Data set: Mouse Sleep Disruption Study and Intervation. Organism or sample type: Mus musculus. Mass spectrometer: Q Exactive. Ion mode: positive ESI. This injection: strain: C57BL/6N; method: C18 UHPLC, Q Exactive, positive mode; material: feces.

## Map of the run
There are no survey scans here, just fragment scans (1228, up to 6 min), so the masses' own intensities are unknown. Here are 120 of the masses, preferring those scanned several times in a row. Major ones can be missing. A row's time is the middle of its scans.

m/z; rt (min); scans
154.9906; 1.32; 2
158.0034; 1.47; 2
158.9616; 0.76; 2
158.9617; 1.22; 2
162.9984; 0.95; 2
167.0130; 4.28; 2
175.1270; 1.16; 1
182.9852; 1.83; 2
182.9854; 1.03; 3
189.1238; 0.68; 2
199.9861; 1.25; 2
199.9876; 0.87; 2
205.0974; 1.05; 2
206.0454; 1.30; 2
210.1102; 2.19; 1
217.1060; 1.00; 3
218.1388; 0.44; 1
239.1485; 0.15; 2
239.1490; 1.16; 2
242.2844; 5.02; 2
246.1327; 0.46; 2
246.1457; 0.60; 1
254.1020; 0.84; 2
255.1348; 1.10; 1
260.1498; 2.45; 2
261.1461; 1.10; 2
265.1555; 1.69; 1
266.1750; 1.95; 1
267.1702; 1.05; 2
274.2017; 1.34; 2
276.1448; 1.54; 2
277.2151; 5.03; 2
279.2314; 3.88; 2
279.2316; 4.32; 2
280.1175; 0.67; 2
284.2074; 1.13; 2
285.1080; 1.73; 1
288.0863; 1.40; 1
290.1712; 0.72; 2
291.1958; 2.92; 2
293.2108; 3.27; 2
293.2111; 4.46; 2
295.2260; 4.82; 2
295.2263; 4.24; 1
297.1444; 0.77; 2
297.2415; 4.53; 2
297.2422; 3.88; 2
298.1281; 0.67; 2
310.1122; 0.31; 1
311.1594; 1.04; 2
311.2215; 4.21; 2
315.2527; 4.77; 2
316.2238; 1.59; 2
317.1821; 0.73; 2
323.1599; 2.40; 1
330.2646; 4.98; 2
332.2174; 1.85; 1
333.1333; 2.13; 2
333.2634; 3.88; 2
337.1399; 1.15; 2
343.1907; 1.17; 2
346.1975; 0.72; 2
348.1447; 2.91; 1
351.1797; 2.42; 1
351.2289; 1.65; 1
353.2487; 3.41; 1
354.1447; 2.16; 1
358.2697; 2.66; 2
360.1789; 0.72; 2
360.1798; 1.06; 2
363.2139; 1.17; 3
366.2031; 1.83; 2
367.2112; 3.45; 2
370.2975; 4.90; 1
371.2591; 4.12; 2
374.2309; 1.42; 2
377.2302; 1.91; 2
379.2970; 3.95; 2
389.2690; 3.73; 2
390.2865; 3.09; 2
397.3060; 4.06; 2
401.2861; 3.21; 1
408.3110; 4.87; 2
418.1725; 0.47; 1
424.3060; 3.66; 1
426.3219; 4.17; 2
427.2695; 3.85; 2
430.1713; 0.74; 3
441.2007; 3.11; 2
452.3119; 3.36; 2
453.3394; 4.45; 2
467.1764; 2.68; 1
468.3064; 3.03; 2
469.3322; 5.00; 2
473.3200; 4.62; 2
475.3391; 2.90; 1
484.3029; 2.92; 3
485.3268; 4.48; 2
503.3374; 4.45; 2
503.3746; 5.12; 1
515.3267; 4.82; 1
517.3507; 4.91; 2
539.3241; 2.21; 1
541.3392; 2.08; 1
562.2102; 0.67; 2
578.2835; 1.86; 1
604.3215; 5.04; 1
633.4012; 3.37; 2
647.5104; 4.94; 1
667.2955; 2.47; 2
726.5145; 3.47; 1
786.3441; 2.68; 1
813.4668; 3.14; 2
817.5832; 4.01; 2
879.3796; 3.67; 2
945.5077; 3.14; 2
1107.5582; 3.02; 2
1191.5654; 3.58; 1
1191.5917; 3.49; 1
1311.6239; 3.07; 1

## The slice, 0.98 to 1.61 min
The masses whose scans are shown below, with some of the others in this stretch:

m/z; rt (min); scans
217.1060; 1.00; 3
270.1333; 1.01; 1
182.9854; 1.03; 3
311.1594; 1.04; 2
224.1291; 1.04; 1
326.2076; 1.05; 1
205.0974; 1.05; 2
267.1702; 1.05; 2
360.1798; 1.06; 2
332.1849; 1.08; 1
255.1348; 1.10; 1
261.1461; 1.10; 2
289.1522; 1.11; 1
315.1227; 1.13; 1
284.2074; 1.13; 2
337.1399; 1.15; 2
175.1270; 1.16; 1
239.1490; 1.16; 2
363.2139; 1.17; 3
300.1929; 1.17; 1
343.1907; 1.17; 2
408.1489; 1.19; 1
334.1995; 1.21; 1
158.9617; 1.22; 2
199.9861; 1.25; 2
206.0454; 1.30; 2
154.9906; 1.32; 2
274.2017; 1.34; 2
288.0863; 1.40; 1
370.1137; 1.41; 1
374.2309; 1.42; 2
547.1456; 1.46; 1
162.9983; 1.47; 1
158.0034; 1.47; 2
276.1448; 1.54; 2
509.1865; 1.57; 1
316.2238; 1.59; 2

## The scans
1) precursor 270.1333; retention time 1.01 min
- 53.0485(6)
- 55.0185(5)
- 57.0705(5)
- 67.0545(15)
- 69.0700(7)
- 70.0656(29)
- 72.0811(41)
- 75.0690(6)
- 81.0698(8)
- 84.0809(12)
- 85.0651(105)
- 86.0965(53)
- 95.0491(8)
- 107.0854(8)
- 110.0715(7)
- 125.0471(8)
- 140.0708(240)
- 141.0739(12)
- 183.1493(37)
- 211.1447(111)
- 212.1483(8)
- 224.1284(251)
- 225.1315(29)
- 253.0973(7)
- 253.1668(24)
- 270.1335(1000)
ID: C13H20NO5+; most likely C13H19NO5 as [M+H]+. No structure assigned. A better scan would help confirm this. Confidence 0.73.
Annotated peaks: 67.0545 C5H7+ | 70.0656 C4H8N+ | 72.0811 C4H10N+ (loss of C9H10O5) | 84.0809 C5H10N+ (loss of C8H10O5) | 85.0651 C5H9O+ (loss of C8H11NO4) | 86.0965 C5H12N+ (loss of C8H8O5) | 140.0708 C7H10NO2+ (loss of C6H10O3) | 224.1284 C12H18NO3+ (loss of CH2O2) | 270.1335 precursor

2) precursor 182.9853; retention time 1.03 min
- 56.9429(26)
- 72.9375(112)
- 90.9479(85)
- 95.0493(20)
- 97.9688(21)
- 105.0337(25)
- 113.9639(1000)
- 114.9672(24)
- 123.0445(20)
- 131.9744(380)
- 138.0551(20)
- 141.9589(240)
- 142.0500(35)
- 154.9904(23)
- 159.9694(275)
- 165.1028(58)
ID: Likely inorganic or metal-containing ion. Confidence 0.80.

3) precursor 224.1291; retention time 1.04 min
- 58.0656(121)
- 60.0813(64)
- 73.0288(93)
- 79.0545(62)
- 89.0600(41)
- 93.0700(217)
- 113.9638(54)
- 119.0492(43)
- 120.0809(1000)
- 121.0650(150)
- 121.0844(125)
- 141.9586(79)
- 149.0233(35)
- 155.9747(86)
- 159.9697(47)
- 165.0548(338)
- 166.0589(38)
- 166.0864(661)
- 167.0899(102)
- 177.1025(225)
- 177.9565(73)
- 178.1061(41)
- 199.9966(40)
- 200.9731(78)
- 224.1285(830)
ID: Best ion formula, uncertain: C12H18NO3+. A better scan would help confirm this. Confidence 0.85.
Annotated peaks: 58.0656 C3H8N+ (loss of C9H10O3) | 60.0813 C3H10N+ (loss of C9H8O3) | 73.0288 C3H5O2+ (loss of C9H13NO) | 79.0545 C6H7+ (loss of C6H11NO3) | 93.0700 C7H9+ (loss of C5H9NO3) | 119.0492 C8H7O+ (loss of C4H11NO2) | 120.0809 C8H10N+ (loss of C4H8O3) | 121.0650 C8H9O+ (loss of C4H9NO2) | 165.0548 C9H9O3+ (loss of C3H9N) | 166.0864 C9H12NO2+ (loss of C3H6O) | 224.1285 precursor

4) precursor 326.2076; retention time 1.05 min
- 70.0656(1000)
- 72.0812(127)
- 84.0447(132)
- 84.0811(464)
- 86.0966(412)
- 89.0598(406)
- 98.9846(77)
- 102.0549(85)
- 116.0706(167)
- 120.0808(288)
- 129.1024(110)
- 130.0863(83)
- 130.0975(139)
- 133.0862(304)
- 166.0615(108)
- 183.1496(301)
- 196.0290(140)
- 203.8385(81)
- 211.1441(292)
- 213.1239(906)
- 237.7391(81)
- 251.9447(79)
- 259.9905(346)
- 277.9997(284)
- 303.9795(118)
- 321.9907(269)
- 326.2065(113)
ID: C16H28N3O4+; most likely C16H27N3O4 as [M+H]+. No structure assigned. Confidence 0.71.
Structure candidates for C16H27N3O4 [M+H]+, most likely first: Ile-Pro-Pro, CCC(C)C(N)C(=O)N1CCCC1C(=O)N1CCCC1C(=O)O (0.11) | Leu-Pro-Pro, CC(C)CC(N)C(=O)N1CCCC1C(=O)N1CCCC1C(=O)O (0.09) | none of these (0.80)
Annotated peaks: 70.0656 C4H8N+ | 72.0812 C4H10N+ | 84.0447 C4H6NO+ | 84.0811 C5H10N+ | 86.0966 C5H12N+ | 102.0549 C4H8NO2+ | 116.0706 C5H10NO2+ | 120.0808 C8H10N+ | 129.1024 C6H13N2O+ (loss of C10H15NO3) | 130.0863 C6H12NO2+ (loss of C10H16N2O2) | 130.0975 C5H12N3O+ (loss of C11H16O3) | 166.0615 C7H8N3O2+ (loss of C9H20O2) | 183.1496 C10H19N2O+ (loss of C6H9NO3) | 211.1441 C11H19N2O2+ (loss of C5H9NO2) | 213.1239 C10H17N2O3+ (loss of C6H11NO) | 326.2065 precursor

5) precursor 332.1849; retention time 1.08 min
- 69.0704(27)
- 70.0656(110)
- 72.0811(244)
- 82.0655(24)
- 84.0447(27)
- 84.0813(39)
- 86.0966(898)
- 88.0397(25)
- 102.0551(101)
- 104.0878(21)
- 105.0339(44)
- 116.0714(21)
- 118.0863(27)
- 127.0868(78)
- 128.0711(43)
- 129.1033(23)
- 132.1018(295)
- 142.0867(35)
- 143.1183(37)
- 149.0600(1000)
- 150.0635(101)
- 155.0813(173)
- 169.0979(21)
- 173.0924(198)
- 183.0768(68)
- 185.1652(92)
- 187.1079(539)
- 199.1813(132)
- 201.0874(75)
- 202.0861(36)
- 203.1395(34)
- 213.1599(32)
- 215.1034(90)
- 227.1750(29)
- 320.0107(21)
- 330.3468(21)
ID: Fragments with one fitting formula: 102.0551 C4H8NO2+, 86.0966 C5H12N+, 72.0811 C4H10N+, 70.0656 C4H8N+. No formula scored well. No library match.

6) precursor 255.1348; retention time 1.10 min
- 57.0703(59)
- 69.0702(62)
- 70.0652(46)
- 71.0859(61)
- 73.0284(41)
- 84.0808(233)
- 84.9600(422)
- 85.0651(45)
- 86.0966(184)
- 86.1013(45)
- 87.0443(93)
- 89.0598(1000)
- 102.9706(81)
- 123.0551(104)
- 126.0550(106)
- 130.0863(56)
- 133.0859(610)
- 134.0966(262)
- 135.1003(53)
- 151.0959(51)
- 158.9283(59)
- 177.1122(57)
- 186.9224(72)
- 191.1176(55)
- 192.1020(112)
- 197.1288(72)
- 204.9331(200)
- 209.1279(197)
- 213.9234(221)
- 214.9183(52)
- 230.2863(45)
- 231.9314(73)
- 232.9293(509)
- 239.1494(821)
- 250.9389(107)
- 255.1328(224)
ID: Best ion formula, uncertain: C12H19N2O4+. Confidence 0.53.
Annotated peaks: 57.0703 C4H9+ (loss of C8H10N2O4) | 69.0702 C5H9+ (loss of C7H10N2O4) | 70.0652 C4H8N+ (loss of C8H11NO4) | 71.0859 C5H11+ (loss of C7H8N2O4) | 73.0284 C3H5O2+ (loss of C9H14N2O2) | 84.0808 C5H10N+ (loss of C7H9NO4) | 85.0651 C5H9O+ (loss of C7H10N2O3) | 86.0966 C5H12N+ (loss of C7H7NO4) | 87.0443 C4H7O2+ (loss of C8H12N2O2) | 89.0598 C4H9O2+ (loss of C8H10N2O2) | 123.0551 C6H7N2O+ (loss of C6H12O3) | 126.0550 C6H8NO2+ (loss of C6H11NO2) | 130.0863 C6H12NO2+ (loss of C6H7NO2) | 133.0859 C6H13O3+ (loss of C6H6N2O) | 134.0966 C9H12N+ (loss of C3H7NO4) | 151.0959 C6H15O4+ (loss of C6H4N2) | 177.1122 C8H17O4+ (loss of C4H2N2) | 191.1176 C11H15N2O+ (loss of CH2O2 + H2O) | 192.1020 C11H14NO2+ (loss of CH5NO2) | 197.1288 C10H17N2O2+ (loss of C2H2O2) | 209.1279 C11H17N2O2+ (loss of CH2O2) | 255.1328 precursor

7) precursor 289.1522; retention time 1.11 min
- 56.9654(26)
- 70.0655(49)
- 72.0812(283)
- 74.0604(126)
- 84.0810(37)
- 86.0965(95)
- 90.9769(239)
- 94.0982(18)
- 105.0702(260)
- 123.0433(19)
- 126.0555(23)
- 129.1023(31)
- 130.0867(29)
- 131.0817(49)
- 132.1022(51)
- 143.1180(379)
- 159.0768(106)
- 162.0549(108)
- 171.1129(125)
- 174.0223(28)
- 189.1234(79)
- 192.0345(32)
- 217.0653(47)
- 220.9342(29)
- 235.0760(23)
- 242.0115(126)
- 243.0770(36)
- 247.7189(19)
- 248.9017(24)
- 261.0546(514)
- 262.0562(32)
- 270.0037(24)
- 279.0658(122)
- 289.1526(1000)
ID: C14H22N2NaO3+; most likely C14H22N2O3 as [M+Na]+. No structure assigned. Confidence 0.92. Likely class: Phenols. This ion alone may not settle the call.
Annotated peaks: 70.0655 C4H8N+ | 72.0812 C4H10N+ | 74.0604 C3H8NO+ | 84.0810 C5H10N+ | 86.0965 C5H12N+ | 105.0702 C8H9+ (loss of C6H13N2NaO3) | 126.0555 C6H8NO2+ (loss of C8H14NNaO) | 129.1023 C6H13N2O+ (loss of C8H9NaO2) | 130.0867 C6H12NO2+ (loss of C8H10NNaO) | 131.0817 C5H11N2O2+ (loss of C9H11NaO) | 132.1022 C6H14NO2+ (loss of C8H8NNaO) | 143.1180 C7H15N2O+ (loss of C7H7NaO2) | 159.0768 C6H11N2O3+ (loss of C8H11Na) | 162.0549 C9H8NO2+ | 171.1129 C8H15N2O2+ (loss of C6H7NaO) | 189.1234 C8H17N2O3+ (loss of C6H5Na) | 289.1526 precursor

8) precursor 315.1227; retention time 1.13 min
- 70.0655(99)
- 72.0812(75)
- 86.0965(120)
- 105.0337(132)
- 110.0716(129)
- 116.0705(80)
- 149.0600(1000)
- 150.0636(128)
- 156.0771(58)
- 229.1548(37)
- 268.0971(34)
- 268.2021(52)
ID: Fragments with one fitting formula: 116.0705 C5H10NO2+, 86.0965 C5H12N+, 72.0812 C4H10N+, 70.0655 C4H8N+. No formula scored well. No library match.

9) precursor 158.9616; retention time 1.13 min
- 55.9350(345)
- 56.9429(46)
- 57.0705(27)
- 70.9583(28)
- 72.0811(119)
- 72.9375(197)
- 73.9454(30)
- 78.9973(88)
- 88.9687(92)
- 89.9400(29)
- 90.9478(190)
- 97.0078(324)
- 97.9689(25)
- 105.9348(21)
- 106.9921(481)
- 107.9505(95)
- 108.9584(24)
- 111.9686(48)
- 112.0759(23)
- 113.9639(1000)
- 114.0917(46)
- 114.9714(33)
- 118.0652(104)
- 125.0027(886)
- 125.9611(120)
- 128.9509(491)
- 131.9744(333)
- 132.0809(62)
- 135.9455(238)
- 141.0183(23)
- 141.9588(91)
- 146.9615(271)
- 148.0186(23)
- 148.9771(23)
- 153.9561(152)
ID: Likely salt cluster ion. Confidence 0.80.

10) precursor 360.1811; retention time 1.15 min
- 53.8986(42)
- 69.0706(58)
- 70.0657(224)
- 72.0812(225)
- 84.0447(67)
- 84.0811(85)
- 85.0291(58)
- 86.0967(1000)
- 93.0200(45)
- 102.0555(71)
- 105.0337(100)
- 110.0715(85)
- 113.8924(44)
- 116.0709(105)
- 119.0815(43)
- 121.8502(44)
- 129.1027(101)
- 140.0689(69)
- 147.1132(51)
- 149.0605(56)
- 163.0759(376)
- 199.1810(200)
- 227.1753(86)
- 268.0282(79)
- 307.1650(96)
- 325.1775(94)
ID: Composition C20H26NO5+; not identified further. Confidence 0.97. Likely class: Benzene and substituted derivatives. A better scan would help confirm this.
Annotated peaks: 69.0706 C5H9+ | 85.0291 C4H5O2+ | 105.0337 C7H5O+ | 149.0605 C9H9O2+ | 163.0759 C10H11O2+ (loss of C10H15NO3)

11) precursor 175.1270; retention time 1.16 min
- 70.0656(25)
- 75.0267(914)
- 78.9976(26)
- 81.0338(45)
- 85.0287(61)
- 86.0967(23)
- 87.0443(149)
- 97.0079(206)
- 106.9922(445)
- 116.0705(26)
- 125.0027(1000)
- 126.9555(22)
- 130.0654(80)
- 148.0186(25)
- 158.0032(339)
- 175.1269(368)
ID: C8H19N2S+; most likely C8H18N2S as [M+H]+. No structure assigned. Much of the strong signal is not assigned to this ion.

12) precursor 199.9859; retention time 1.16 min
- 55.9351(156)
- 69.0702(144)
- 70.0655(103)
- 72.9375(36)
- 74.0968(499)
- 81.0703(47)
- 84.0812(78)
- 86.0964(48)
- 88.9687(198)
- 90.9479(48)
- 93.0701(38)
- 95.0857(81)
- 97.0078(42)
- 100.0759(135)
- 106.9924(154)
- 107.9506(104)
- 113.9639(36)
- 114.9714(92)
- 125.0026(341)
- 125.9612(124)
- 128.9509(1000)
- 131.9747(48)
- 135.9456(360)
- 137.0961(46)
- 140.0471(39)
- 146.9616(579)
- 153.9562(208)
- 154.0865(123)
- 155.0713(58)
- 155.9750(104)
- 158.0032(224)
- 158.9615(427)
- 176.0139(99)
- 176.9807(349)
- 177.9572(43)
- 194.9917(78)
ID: Likely inorganic or metal-containing ion. A better scan would help confirm this. Confidence 0.78.

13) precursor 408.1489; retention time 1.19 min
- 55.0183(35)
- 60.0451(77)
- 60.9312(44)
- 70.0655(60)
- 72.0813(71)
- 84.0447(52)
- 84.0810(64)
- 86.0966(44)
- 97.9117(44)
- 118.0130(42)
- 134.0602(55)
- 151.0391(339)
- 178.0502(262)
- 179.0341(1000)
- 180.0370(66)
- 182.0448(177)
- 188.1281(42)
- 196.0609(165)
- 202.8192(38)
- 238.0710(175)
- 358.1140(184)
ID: C16H26NO11+; most likely C16H25NO11 as [M+H]+. No structure assigned. Confidence 0.89.
Structure candidates for C16H25NO11 [M+H]+, most likely first: COC1(C(=O)O)CC(O)C(NC(C)=O)C(C(OC(C)=O)C(O)COC(C)=O)O1 (in silico) (0.08) | COC1(C(=O)O)CC(OC(C)=O)C(NC(C)=O)C(C(O)C(O)COC(C)=O)O1 (0.04) | none of these (0.88)
Annotated peaks: 60.0451 C2H6NO+ | 70.0655 C4H8N+ | 72.0813 C4H10N+ | 84.0447 C4H6NO+ | 84.0810 C5H10N+ | 86.0966 C5H12N+ | 118.0130 C3H4NO4+ | 134.0602 C8H8NO+ | 151.0391 C8H7O3+ | 178.0502 C9H8NO3+ | 179.0341 C9H7O4+ | 182.0448 C8H8NO4+ | 188.1281 C9H18NO3+ | 196.0609 C9H10NO4+ | 358.1140 C15H20NO9+

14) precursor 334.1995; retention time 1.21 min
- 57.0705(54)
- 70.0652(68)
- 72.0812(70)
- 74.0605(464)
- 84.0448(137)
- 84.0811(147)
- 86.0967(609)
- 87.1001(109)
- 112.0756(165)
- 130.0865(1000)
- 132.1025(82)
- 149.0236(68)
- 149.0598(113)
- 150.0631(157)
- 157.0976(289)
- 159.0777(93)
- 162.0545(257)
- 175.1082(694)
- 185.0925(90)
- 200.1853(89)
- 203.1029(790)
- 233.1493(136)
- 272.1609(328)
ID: Tentatively Thr-Thr-Leu, CC(C)CC(NC(=O)C(NC(=O)C(N)C(C)O)C(C)O)C(=O)O or a related isomer (C14H27N3O6, [M+H]+). Confidence 0.51.
Structure candidates for C14H27N3O6 [M+H]+, most likely first: Thr-Thr-Leu, CC(C)CC(NC(=O)C(NC(=O)C(N)C(C)O)C(C)O)C(=O)O (0.15) | Thr-Thr-Ile, CCC(C)C(NC(=O)C(NC(=O)C(N)C(C)O)C(C)O)C(=O)O (0.11) | none of these (0.74)
Annotated peaks: 57.0705 C4H9+ | 70.0652 C4H8N+ | 72.0812 C4H10N+ | 74.0605 C3H8NO+ | 84.0448 C4H6NO+ | 84.0811 C5H10N+ | 86.0967 C5H12N+ | 112.0756 C6H10NO+ | 130.0865 C6H12NO2+ | 132.1025 C6H14NO2+ | 149.0236 C8H5O3+ | 149.0598 C9H9O2+ | 157.0976 C7H13N2O2+ (loss of C7H15NO4) | 162.0545 C9H8NO2+ | 175.1082 C7H15N2O3+ (loss of C7H13NO3) | 185.0925 C8H13N2O3+ (loss of C6H15NO3) | 203.1029 C8H15N2O4+ (loss of C6H13NO2) | 233.1493 C10H21N2O4+ (loss of C4H7NO2) | 272.1609 C12H22N3O4+ (loss of C2H6O2)

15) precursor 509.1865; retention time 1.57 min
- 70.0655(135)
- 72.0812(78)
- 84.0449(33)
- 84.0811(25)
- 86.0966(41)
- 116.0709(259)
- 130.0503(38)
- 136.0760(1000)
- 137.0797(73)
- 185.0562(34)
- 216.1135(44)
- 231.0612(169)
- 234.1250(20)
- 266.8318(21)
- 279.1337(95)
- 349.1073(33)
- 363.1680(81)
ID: C22H29N4O10+; most likely C22H28N4O10 as [M+H]+. No structure assigned. Confidence 0.98.
Structure candidates for C22H28N4O10 [M+H]+, most likely first: NC(CC(=O)O)C(=O)NC(CC(=O)O)C(=O)NC(Cc1ccc(O)cc1)C(=O)N1CCCC1C(=O)O (in silico) (0.19) | none of these (0.81)
Annotated peaks: 70.0655 C4H8N+ | 72.0812 C4H10N+ | 86.0966 C5H12N+ | 116.0709 C5H10NO2+ | 136.0760 C8H10NO+ | 216.1135 C12H14N3O+ | 231.0612 C8H11N2O6+ | 279.1337 C14H19N2O4+ | 363.1680 C17H23N4O5+ (loss of C5H6O5)

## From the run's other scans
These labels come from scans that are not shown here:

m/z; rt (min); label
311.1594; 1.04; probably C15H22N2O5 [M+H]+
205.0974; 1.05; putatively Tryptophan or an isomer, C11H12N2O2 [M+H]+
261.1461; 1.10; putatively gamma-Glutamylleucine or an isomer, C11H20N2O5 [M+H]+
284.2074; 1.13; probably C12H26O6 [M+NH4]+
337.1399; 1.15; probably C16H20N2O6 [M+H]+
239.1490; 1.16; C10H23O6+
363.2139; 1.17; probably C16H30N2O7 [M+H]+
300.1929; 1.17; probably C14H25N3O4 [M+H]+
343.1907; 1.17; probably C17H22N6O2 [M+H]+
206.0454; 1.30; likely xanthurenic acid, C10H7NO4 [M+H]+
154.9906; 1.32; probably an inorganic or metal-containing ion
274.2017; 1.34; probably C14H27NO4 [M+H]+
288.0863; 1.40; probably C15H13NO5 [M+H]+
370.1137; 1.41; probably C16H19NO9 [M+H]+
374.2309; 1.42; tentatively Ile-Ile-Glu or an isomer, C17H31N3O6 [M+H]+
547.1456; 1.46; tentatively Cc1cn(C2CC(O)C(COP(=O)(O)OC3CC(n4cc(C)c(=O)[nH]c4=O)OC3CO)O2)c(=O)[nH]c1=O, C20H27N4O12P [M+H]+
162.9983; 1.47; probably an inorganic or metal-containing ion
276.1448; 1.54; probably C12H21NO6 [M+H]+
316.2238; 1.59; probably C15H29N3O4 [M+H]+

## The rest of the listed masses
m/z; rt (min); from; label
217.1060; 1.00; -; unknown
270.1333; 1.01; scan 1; probably C13H19NO5 [M+H]+
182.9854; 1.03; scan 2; probably an inorganic or metal-containing ion
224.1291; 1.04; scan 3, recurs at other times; tentatively C12H18NO3+ (perhaps background, or a peak's tail)
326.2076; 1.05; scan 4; probably C16H27N3O4 [M+H]+
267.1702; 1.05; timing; probably [M+H]+ of the molecule that gives 289.1522 (C14H22N2O3)
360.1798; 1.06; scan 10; probably C20H26NO5+
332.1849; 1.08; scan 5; unknown
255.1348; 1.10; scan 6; tentatively C12H19N2O4+
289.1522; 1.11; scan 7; probably C14H22N2O3 [M+Na]+
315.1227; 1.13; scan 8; unknown
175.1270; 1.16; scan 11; probably C8H18N2S [M+H]+ (the spectrum may be mixed)
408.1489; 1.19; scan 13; probably C16H25NO11 [M+H]+
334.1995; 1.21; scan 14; tentatively Thr-Thr-Leu or an isomer, C14H27N3O6 [M+H]+
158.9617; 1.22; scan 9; probably a salt cluster ion
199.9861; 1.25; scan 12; probably an inorganic or metal-containing ion
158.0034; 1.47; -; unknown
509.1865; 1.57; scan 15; probably C22H28N4O10 [M+H]+

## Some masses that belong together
- At 1.11 min, 2 masses probably come from one molecule, C14H22N2O3: 289.1522 [M+Na]+ and 267.1702 [M+H]+.